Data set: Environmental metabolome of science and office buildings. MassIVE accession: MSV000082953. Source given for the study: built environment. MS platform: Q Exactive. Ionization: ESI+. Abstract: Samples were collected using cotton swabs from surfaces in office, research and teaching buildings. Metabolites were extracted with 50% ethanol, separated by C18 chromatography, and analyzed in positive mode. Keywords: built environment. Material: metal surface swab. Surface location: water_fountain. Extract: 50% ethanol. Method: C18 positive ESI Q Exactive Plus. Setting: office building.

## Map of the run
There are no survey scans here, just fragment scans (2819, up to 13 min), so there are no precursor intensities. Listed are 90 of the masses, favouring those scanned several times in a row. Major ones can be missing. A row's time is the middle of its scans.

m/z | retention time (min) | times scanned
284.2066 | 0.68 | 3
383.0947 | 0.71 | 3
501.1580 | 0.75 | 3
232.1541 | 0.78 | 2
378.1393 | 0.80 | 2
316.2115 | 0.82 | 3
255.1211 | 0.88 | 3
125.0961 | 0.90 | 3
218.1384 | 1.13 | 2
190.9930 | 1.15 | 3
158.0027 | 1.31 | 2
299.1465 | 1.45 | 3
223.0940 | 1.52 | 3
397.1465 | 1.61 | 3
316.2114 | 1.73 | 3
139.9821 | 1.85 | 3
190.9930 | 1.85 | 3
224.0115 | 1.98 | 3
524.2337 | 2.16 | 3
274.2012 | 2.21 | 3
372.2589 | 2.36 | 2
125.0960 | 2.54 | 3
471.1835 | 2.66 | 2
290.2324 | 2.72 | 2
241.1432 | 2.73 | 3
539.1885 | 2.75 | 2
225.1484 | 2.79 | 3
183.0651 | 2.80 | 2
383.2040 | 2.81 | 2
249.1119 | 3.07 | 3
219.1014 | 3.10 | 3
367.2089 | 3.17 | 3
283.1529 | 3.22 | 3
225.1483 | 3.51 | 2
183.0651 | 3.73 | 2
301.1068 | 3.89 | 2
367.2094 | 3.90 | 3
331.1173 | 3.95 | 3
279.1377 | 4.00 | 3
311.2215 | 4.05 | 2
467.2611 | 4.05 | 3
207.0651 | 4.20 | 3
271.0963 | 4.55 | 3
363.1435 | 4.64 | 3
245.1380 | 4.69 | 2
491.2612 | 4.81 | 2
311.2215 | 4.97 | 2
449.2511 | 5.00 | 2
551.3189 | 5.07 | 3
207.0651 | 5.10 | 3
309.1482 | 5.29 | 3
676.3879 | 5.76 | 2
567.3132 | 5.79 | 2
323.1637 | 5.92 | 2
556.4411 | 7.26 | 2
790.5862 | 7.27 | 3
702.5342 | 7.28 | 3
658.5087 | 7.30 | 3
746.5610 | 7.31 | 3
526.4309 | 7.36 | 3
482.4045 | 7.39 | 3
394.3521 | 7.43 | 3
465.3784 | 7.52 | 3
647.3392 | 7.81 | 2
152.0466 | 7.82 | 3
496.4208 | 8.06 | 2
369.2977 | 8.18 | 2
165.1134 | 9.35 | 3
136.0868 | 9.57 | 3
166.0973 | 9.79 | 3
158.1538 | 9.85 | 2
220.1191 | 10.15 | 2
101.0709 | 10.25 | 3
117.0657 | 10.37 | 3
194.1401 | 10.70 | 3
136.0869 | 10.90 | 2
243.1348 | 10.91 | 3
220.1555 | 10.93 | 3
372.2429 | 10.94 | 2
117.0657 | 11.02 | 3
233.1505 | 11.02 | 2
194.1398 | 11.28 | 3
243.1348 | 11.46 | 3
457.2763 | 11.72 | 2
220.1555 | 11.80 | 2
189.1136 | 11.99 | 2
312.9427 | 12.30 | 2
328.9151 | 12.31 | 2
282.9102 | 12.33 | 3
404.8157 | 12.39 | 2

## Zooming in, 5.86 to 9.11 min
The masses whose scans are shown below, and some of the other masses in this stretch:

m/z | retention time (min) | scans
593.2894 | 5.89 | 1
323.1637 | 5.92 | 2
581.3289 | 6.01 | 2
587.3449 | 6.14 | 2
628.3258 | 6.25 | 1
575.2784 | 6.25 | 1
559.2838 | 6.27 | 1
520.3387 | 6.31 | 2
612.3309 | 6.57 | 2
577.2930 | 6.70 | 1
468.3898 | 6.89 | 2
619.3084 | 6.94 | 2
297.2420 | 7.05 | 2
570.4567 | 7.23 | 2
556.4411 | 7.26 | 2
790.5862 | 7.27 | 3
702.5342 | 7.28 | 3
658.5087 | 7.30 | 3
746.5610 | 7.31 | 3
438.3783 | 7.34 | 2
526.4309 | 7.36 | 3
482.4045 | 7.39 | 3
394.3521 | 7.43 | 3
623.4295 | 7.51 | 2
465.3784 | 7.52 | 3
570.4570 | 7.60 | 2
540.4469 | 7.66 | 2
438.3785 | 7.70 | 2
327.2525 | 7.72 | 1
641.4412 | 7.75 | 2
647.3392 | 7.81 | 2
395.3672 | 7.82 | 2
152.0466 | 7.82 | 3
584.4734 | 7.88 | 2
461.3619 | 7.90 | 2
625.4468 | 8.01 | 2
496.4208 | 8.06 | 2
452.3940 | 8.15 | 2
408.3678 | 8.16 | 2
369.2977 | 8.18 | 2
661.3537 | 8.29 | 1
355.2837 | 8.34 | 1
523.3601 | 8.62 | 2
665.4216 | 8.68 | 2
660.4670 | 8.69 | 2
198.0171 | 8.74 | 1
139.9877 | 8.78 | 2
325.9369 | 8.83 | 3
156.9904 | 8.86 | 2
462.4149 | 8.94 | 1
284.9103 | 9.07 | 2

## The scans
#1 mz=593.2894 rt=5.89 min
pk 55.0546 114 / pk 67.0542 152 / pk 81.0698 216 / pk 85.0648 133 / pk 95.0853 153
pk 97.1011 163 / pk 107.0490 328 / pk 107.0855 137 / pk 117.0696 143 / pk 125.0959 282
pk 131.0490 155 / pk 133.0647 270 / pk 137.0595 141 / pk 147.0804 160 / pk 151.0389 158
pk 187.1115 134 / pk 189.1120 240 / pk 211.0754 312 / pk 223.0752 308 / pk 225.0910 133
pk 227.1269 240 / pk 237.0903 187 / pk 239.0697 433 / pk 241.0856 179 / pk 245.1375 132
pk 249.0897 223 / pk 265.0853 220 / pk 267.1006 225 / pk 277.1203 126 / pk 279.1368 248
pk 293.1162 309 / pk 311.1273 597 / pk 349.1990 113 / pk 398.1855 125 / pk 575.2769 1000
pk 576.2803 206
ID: Tentative composition C38H41O6+. Estimated probability 0.56.
Peak assignments: m/z 575.2769 C38H39O5+; m/z 311.1273 C19H19O4+; m/z 293.1162 C19H17O3+; m/z 279.1368 C19H19O2+; m/z 267.1006 C17H15O3+; m/z 265.0853 C17H13O3+; m/z 245.1375 C12H21O5+; m/z 241.0856 C15H13O3+; m/z 239.0697 C15H11O3+; m/z 237.0903 C16H13O2+; m/z 227.1269 C12H19O4+; m/z 225.0910 C15H13O2+; m/z 223.0752 C15H11O2+; m/z 211.0754 C14H11O2+; m/z 189.1120 C9H17O4+; m/z 187.1115 C13H15O+; m/z 151.0389 C8H7O3+; m/z 147.0804 C10H11O+; m/z 137.0595 C8H9O2+; m/z 133.0647 C9H9O+; m/z 131.0490 C9H7O+; m/z 125.0959 C8H13O+; m/z 117.0696 C9H9+; m/z 107.0855 C8H11+; m/z 107.0490 C7H7O+; m/z 97.1011 C7H13+; m/z 95.0853 C7H11+; m/z 85.0648 C5H9O+; m/z 81.0698 C6H9+; m/z 67.0542 C5H7+; m/z 55.0546 C4H7+

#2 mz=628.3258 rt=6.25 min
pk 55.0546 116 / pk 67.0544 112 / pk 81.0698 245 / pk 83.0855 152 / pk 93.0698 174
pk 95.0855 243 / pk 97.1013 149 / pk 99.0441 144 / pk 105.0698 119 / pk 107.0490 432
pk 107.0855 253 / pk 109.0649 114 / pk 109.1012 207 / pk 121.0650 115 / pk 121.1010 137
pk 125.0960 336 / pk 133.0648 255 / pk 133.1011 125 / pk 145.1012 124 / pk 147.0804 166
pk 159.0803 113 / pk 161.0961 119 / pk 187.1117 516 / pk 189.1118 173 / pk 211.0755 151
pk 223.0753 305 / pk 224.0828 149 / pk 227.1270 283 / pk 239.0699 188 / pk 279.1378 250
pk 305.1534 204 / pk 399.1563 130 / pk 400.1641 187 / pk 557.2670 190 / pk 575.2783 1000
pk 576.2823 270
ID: Candidate ion formulas, none certain: C38H46NO7+ 0.58; C30H50N3O9S+ 0.12; C31H51NO10P+ 0.12. If C38H46NO7+: fragments: 575.2783 C38H39O5+, 557.2670 C38H37O4+, 305.1534 C21H21O2+, 279.1378 C19H19O2+, 239.0699 C15H11O3+, 227.1270 C12H19O4+, 223.0753 C15H11O2+, 211.0755 C14H11O2+, 189.1118 C9H17O4+, 187.1117 C13H15O+, 161.0961 C11H13O+, 159.0803 C11H11O+, 147.0804 C10H11O+, 145.1012 C11H13+, 133.1011 C10H13+, 133.0648 C9H9O+, 125.0960 C8H13O+, 121.1010 C9H13+, 121.0650 C8H9O+, 109.1012 C8H13+, 109.0649 C7H9O+, 107.0855 C8H11+, 107.0490 C7H7O+, 105.0698 C8H9+, 99.0441 C5H7O2+, 97.1013 C7H13+, 95.0855 C7H11+, 93.0698 C7H9+, 83.0855 C6H11+, 81.0698 C6H9+, 67.0544 C5H7+, 55.0546 C4H7+.

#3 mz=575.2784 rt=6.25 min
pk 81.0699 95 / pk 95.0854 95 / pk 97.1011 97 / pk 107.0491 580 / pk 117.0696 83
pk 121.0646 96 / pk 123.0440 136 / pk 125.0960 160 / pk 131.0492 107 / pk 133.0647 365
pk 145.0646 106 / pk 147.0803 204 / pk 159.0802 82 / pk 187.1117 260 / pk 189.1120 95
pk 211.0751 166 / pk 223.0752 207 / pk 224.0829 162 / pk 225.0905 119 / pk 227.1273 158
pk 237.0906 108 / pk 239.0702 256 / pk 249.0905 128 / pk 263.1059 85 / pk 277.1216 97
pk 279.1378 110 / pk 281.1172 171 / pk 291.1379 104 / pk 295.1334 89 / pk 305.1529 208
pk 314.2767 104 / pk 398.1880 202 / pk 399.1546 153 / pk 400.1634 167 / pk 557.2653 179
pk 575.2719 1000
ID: Candidate ion formulas, none certain: C30H43N2O7S+ 0.58. If C30H43N2O7S+: peaks explained: 557.2653 C30H41N2O6S+, 399.1546 C21H23N2O6+, 295.1334 C19H19O3+, 227.1273 C12H19O4+, 189.1120 C9H17O4+, 187.1117 C13H15O+, 159.0802 C11H11O+, 147.0803 C10H11O+, 145.0646 C10H9O+, 133.0647 C9H9O+, 131.0492 C9H7O+, 125.0960 C8H13O+, 123.0440 C7H7O2+, 121.0646 C8H9O+, 117.0696 C9H9+, 107.0491 C7H7O+, 97.1011 C7H13+, 95.0854 C7H11+, 81.0699 C6H9+.

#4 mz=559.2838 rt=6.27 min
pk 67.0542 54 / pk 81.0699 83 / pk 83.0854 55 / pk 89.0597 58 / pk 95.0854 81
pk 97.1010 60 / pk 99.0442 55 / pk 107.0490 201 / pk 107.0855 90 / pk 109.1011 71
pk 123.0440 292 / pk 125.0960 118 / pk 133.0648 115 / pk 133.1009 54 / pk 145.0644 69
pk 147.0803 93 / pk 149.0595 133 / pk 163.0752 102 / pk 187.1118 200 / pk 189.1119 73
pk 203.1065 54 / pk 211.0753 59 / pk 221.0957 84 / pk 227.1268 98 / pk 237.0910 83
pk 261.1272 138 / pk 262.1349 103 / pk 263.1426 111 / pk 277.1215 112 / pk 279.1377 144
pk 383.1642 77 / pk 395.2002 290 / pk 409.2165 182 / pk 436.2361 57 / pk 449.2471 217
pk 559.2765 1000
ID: Candidate ion formulas, none certain: C38H39O4+ 0.68. Top candidate: [M+H]+ of C38H38O4. If C38H39O4+: assigned ions: 449.2471 C32H33O2+, 409.2165 C29H29O2+, 395.2002 C28H27O2+, 383.1642 C26H23O3+, 279.1377 C19H19O2+, 277.1215 C19H17O2+, 263.1426 C19H19O+, 261.1272 C19H17O+, 237.0910 C16H13O2+, 227.1268 C12H19O4+, 221.0957 C16H13O+, 211.0753 C14H11O2+, 203.1065 C13H15O2+, 189.1119 C9H17O4+, 187.1118 C13H15O+, 163.0752 C10H11O2+, 149.0595 C9H9O2+, 147.0803 C10H11O+, 145.0644 C10H9O+, 133.1009 C10H13+, 133.0648 C9H9O+, 125.0960 C8H13O+, 123.0440 C7H7O2+, 109.1011 C8H13+, 107.0855 C8H11+, 107.0490 C7H7O+, 99.0442 C5H7O2+, 97.1010 C7H13+, 95.0854 C7H11+, 83.0854 C6H11+, 81.0699 C6H9+, 67.0542 C5H7+.

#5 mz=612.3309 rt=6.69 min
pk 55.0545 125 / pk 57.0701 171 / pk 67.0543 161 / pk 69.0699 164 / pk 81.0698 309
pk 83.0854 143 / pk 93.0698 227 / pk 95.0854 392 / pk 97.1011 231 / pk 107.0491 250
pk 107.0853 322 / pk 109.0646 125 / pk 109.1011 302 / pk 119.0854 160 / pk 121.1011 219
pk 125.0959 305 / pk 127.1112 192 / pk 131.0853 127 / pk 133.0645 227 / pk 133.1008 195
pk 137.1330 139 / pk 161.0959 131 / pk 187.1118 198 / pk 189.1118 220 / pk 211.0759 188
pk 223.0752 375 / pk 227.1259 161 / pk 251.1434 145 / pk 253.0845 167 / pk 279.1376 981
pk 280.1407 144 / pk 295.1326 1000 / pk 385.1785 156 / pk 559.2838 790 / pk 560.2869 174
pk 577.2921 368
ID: Candidate ion formulas, none certain: C38H46NO6+ 0.51. If C38H46NO6+: assigned product ions: 577.2921 C38H41O5+, 559.2838 C38H39O4+, 385.1785 C26H25O3+, 295.1326 C19H19O3+, 279.1376 C19H19O2+, 251.1434 C18H19O+, 223.0752 C15H11O2+, 211.0759 C14H11O2+, 189.1118 C9H17O4+, 187.1118 C13H15O+, 161.0959 C11H13O+, 137.1330 C10H17+, 133.1008 C10H13+, 133.0645 C9H9O+, 131.0853 C10H11+, 127.1112 C8H15O+, 125.0959 C8H13O+, 121.1011 C9H13+, 119.0854 C9H11+, 109.1011 C8H13+, 109.0646 C7H9O+, 107.0853 C8H11+, 107.0491 C7H7O+, 97.1011 C7H13+, 95.0854 C7H11+, 93.0698 C7H9+, 83.0854 C6H11+, 81.0698 C6H9+, 69.0699 C5H9+, 67.0543 C5H7+, 57.0701 C4H9+, 55.0545 C4H7+.

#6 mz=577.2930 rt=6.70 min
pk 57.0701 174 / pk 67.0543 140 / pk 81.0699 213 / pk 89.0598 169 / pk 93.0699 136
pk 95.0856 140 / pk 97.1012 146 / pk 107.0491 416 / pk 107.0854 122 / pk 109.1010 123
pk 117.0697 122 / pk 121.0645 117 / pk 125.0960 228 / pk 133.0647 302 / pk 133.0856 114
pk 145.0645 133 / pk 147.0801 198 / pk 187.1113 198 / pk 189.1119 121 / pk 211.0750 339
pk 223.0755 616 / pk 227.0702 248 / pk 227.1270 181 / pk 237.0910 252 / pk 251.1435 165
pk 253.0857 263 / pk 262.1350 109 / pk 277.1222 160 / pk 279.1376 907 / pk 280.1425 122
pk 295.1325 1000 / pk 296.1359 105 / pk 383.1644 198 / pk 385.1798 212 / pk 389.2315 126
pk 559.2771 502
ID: By mass alone: 133.0856 C6H13O3+, 125.0960 C8H13O+, 121.0645 C8H9O+, 117.0697 C9H9+, 109.1010 C8H13+, 107.0854 C8H11+, 107.0491 C7H7O+, 97.1012 C7H13+, 95.0856 C7H11+, 93.0699 C7H9+, 89.0598 C4H9O2+, 81.0699 C6H9+, 67.0543 C5H7+, 57.0701 C4H9+.

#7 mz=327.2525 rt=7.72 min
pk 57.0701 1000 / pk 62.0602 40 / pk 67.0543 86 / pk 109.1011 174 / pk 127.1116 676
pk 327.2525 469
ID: Tentative composition C19H35O4+.
Peak assignments: m/z 327.2525 C19H35O4+ (precursor); m/z 127.1116 C8H15O+; m/z 109.1011 C8H13+; m/z 67.0543 C5H7+; m/z 57.0701 C4H9+

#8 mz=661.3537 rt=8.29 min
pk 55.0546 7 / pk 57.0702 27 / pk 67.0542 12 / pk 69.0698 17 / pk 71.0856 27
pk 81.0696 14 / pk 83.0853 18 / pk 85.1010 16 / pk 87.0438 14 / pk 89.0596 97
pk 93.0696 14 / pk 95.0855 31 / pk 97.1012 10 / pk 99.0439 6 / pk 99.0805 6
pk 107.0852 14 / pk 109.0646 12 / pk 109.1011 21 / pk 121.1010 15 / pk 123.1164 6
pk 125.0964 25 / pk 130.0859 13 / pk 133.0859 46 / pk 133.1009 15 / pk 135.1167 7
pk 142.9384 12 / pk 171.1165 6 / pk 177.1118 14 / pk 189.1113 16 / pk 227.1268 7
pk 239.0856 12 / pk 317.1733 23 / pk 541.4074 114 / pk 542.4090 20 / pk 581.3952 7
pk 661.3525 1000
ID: By mass alone: 171.1165 C13H15+, 135.1167 C10H15+, 133.1009 C10H13+, 133.0859 C6H13O3+, 130.0859 C6H12NO2+, 125.0964 C8H13O+, 123.1164 C9H15+, 121.1010 C9H13+, 109.1011 C8H13+, 109.0646 C7H9O+, 107.0852 C8H11+, 99.0805 C6H11O+, 99.0439 C5H7O2+, 97.1012 C7H13+, 95.0855 C7H11+, 93.0696 C7H9+, 89.0596 C4H9O2+, 87.0438 C4H7O2+, 85.1010 C6H13+, 83.0853 C6H11+, 81.0696 C6H9+, 71.0856 C5H11+, 69.0698 C5H9+, 67.0542 C5H7+, 57.0702 C4H9+, 55.0546 C4H7+.

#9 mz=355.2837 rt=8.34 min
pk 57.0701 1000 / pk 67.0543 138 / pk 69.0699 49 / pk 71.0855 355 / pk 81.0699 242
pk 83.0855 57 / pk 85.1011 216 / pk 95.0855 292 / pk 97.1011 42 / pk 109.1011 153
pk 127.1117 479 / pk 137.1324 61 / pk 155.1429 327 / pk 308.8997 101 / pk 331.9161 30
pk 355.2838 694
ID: The ion is C21H39O4+. Estimated probability 0.98.
Peak assignments: m/z 355.2838 C21H39O4+ (precursor); m/z 155.1429 C10H19O+; m/z 137.1324 C10H17+; m/z 127.1117 C8H15O+; m/z 109.1011 C8H13+; m/z 97.1011 C7H13+; m/z 95.0855 C7H11+; m/z 85.1011 C6H13+; m/z 83.0855 C6H11+; m/z 81.0699 C6H9+; m/z 71.0855 C5H11+; m/z 69.0699 C5H9+; m/z 67.0543 C5H7+; m/z 57.0701 C4H9+

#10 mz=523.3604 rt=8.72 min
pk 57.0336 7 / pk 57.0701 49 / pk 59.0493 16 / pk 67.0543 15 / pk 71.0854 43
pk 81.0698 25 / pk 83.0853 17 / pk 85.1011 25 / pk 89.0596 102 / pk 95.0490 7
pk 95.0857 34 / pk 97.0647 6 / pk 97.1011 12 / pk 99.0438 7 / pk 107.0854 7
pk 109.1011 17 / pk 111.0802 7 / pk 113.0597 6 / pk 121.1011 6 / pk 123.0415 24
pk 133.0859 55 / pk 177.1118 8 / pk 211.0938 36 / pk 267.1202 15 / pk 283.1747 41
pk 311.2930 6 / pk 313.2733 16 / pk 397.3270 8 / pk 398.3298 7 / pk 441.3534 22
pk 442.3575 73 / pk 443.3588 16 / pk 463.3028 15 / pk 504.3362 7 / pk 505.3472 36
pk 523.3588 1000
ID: Tentative composition C28H52NaO7+. A better scan would help confirm this. Estimated probability 0.60.
Peak assignments: m/z 523.3588 C28H52NaO7+ (precursor); m/z 463.3028 C25H44NaO6+; m/z 441.3534 C24H50NaO5+; m/z 397.3270 C22H46NaO4+; m/z 313.2733 C19H37O3+; m/z 311.2930 C20H39O2+; m/z 283.1747 C12H27O7+; m/z 267.1202 C12H20NaO5+; m/z 211.0938 C9H16NaO4+; m/z 123.0415 C5H8NaO2+; m/z 121.1011 C9H13+; m/z 113.0597 C6H9O2+; m/z 111.0802 C7H11O+; m/z 109.1011 C8H13+; m/z 107.0854 C8H11+; m/z 99.0438 C5H7O2+; m/z 97.1011 C7H13+; m/z 97.0647 C6H9O+; m/z 95.0857 C7H11+; m/z 95.0490 C6H7O+; m/z 85.1011 C6H13+; m/z 83.0853 C6H11+; m/z 81.0698 C6H9+; m/z 71.0854 C5H11+; m/z 67.0543 C5H7+; m/z 59.0493 C3H7O+; m/z 57.0701 C4H9+; m/z 57.0336 C3H5O+

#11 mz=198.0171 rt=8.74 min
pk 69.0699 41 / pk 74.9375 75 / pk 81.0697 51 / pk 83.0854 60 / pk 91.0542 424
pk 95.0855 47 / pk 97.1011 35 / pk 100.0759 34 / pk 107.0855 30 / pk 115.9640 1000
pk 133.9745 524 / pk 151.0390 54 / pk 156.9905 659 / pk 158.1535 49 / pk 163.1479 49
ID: Unknown.

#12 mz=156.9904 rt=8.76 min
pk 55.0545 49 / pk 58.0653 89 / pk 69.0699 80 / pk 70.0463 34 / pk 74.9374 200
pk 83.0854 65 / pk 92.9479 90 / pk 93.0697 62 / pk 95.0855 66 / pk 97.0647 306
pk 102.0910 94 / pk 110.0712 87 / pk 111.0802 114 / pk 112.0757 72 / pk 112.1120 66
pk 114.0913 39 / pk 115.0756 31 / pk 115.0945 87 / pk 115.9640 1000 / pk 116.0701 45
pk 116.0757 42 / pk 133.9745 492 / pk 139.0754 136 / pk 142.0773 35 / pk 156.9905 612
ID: Reads as inorganic or metal-containing ion. A better scan would help confirm this. Estimated probability 0.78.

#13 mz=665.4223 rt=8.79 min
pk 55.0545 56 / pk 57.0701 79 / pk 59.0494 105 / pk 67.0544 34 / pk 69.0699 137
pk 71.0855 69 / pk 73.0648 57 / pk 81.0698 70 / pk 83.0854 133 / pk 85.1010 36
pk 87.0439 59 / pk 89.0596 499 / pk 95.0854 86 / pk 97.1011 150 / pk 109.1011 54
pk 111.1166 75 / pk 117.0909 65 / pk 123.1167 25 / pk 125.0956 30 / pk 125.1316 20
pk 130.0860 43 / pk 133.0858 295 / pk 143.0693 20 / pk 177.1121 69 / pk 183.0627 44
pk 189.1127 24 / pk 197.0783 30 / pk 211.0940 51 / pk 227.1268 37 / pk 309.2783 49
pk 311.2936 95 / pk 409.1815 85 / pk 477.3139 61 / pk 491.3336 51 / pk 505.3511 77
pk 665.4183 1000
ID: Candidate ion formulas, none certain: C35H62NaO10+ 0.20. By mass alone: 133.0858 C6H13O3+, 130.0860 C6H12NO2+, 125.0956 C8H13O+, 117.0909 C6H13O2+, 111.1166 C8H15+, 109.1011 C8H13+, 97.1011 C7H13+, 95.0854 C7H11+, 89.0596 C4H9O2+, 87.0439 C4H7O2+, 85.1010 C6H13+, 83.0854 C6H11+, 81.0698 C6H9+, 73.0648 C4H9O+, 71.0855 C5H11+, 69.0699 C5H9+, 67.0544 C5H7+, 59.0494 C3H7O+, 57.0701 C4H9+, 55.0545 C4H7+.

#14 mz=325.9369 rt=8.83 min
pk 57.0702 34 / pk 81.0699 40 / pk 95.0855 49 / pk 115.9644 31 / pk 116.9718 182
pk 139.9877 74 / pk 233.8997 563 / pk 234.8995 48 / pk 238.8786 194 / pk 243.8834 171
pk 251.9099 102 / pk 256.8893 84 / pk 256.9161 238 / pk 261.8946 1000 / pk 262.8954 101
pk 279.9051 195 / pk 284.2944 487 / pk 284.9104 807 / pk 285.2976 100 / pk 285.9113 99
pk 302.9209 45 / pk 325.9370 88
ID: Reads as inorganic or metal-containing ion. Estimated probability 0.80.

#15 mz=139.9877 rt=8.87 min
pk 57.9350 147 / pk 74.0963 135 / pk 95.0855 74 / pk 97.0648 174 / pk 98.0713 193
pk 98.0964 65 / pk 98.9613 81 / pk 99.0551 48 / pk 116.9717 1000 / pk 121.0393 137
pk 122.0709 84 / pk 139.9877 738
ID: Reads as inorganic or metal-containing ion. A better scan would help confirm this. Estimated probability 0.78.

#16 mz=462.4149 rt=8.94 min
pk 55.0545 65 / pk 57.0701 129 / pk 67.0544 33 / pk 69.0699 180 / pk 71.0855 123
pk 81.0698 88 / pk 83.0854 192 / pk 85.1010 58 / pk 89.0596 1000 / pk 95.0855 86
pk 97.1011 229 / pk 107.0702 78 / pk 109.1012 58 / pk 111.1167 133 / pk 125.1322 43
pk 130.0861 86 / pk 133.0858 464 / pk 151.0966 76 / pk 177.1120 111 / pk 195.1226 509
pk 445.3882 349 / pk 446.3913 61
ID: [M+NH4]+ of C26H52O5; a weak lead is 2-[2-[2-(2-octadec-9-enoxyethoxy)ethoxy]ethoxy]ethanol, CCCCCCCCC=CCCCCCCCCOCCOCCOCCOCCO or something close to it. Estimated probability 0.62.
Peak assignments: m/z 445.3882 C26H53O5+; m/z 195.1226 C8H19O5+; m/z 151.0966 C6H15O4+; m/z 125.1322 C9H17+; m/z 111.1167 C8H15+; m/z 109.1012 C8H13+; m/z 107.0702 C4H11O3+; m/z 97.1011 C7H13+; m/z 95.0855 C7H11+; m/z 85.1010 C6H13+; m/z 83.0854 C6H11+; m/z 81.0698 C6H9+; m/z 71.0855 C5H11+; m/z 69.0699 C5H9+; m/z 57.0701 C4H9+; m/z 55.0545 C4H7+

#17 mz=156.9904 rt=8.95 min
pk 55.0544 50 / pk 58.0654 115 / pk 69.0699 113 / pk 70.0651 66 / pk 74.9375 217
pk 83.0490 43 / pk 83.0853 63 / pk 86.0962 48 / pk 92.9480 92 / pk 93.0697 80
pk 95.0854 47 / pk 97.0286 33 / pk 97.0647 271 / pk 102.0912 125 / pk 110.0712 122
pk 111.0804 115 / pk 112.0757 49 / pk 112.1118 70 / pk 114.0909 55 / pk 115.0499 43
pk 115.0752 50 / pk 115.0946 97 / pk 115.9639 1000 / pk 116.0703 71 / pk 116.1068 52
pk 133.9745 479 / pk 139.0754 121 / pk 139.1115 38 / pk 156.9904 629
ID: Reads as inorganic or metal-containing ion. A better scan would help confirm this. Estimated probability 0.78.

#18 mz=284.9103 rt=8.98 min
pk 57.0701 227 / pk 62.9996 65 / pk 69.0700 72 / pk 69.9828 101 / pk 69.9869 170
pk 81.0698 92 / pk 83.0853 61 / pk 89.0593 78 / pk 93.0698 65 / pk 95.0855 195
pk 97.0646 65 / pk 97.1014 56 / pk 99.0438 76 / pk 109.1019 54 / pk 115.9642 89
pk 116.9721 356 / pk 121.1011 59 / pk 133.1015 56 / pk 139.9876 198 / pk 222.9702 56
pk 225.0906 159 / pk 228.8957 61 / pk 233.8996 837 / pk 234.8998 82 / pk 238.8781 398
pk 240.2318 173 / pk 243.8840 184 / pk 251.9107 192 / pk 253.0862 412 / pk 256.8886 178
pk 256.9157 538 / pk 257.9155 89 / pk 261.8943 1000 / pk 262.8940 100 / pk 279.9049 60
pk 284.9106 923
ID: Reads as inorganic or metal-containing ion. A better scan would help confirm this. Estimated probability 0.78.

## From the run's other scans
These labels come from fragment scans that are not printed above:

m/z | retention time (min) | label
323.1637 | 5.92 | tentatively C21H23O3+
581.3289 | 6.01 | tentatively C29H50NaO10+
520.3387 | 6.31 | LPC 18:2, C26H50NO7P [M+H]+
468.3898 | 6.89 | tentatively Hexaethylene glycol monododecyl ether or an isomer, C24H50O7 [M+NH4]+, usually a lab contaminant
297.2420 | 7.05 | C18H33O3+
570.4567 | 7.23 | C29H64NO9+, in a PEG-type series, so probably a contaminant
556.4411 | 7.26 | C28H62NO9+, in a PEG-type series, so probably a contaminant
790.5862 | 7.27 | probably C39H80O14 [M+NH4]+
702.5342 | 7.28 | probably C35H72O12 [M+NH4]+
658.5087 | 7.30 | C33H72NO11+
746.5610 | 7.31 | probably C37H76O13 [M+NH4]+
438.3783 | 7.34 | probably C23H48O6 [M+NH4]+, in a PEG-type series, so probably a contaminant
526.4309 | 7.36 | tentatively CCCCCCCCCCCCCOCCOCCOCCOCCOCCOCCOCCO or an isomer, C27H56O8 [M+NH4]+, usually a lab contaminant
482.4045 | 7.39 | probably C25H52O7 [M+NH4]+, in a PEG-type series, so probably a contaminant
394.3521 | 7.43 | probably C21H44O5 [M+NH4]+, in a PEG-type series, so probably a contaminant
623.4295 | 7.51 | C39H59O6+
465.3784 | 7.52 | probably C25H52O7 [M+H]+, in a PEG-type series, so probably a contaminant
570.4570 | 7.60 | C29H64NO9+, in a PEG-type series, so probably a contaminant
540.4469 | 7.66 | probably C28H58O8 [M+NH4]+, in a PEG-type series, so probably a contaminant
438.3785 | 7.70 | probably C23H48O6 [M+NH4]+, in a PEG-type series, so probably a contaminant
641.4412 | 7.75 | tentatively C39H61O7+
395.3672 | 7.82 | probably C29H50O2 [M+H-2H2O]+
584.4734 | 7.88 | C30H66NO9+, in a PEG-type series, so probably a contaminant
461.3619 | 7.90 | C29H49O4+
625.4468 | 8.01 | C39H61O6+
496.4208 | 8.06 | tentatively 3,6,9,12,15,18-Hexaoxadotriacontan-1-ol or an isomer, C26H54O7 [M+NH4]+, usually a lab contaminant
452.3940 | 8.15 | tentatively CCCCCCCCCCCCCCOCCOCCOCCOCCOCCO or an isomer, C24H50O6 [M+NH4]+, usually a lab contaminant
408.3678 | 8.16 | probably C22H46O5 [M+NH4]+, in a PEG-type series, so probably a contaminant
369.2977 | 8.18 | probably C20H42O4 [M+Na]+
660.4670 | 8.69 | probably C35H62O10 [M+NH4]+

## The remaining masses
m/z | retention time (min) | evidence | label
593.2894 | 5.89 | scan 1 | tentatively C38H41O6+
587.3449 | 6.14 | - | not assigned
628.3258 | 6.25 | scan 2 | not assigned
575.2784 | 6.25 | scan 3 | not assigned
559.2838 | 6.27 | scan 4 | not assigned
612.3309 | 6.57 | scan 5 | not assigned
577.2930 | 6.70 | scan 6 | not assigned
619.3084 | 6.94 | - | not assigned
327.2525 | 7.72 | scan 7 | tentatively C19H35O4+
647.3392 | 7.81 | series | probably an ethoxylated polymer, one of a series 44.026 Da apart in neutral mass
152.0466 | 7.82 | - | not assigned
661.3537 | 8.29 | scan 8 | not assigned
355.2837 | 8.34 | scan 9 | C21H39O4+
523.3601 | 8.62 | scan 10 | tentatively C28H52NaO7+
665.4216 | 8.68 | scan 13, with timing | probably [M+Na]+ of the molecule that gives 660.4670 (C35H62O10)
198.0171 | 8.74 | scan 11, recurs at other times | not assigned (perhaps background, or a peak's tail)
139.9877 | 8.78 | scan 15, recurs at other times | probably an inorganic or metal-containing ion (perhaps background, or a peak's tail)
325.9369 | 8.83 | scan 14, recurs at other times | probably an inorganic or metal-containing ion (perhaps background, or a peak's tail)
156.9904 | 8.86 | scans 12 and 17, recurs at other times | probably an inorganic or metal-containing ion (perhaps background, or a peak's tail)
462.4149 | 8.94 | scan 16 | tentatively 2-[2-[2-(2-octadec-9-enoxyethoxy)ethoxy]ethoxy]ethanol or an isomer, C26H52O5 [M+NH4]+, usually a lab contaminant
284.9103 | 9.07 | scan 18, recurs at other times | probably an inorganic or metal-containing ion (perhaps background, or a peak's tail)

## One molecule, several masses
- At 8.69 min, 2 masses probably come from one molecule, C35H62O10: 660.4670 [M+NH4]+ and 665.4216 [M+Na]+.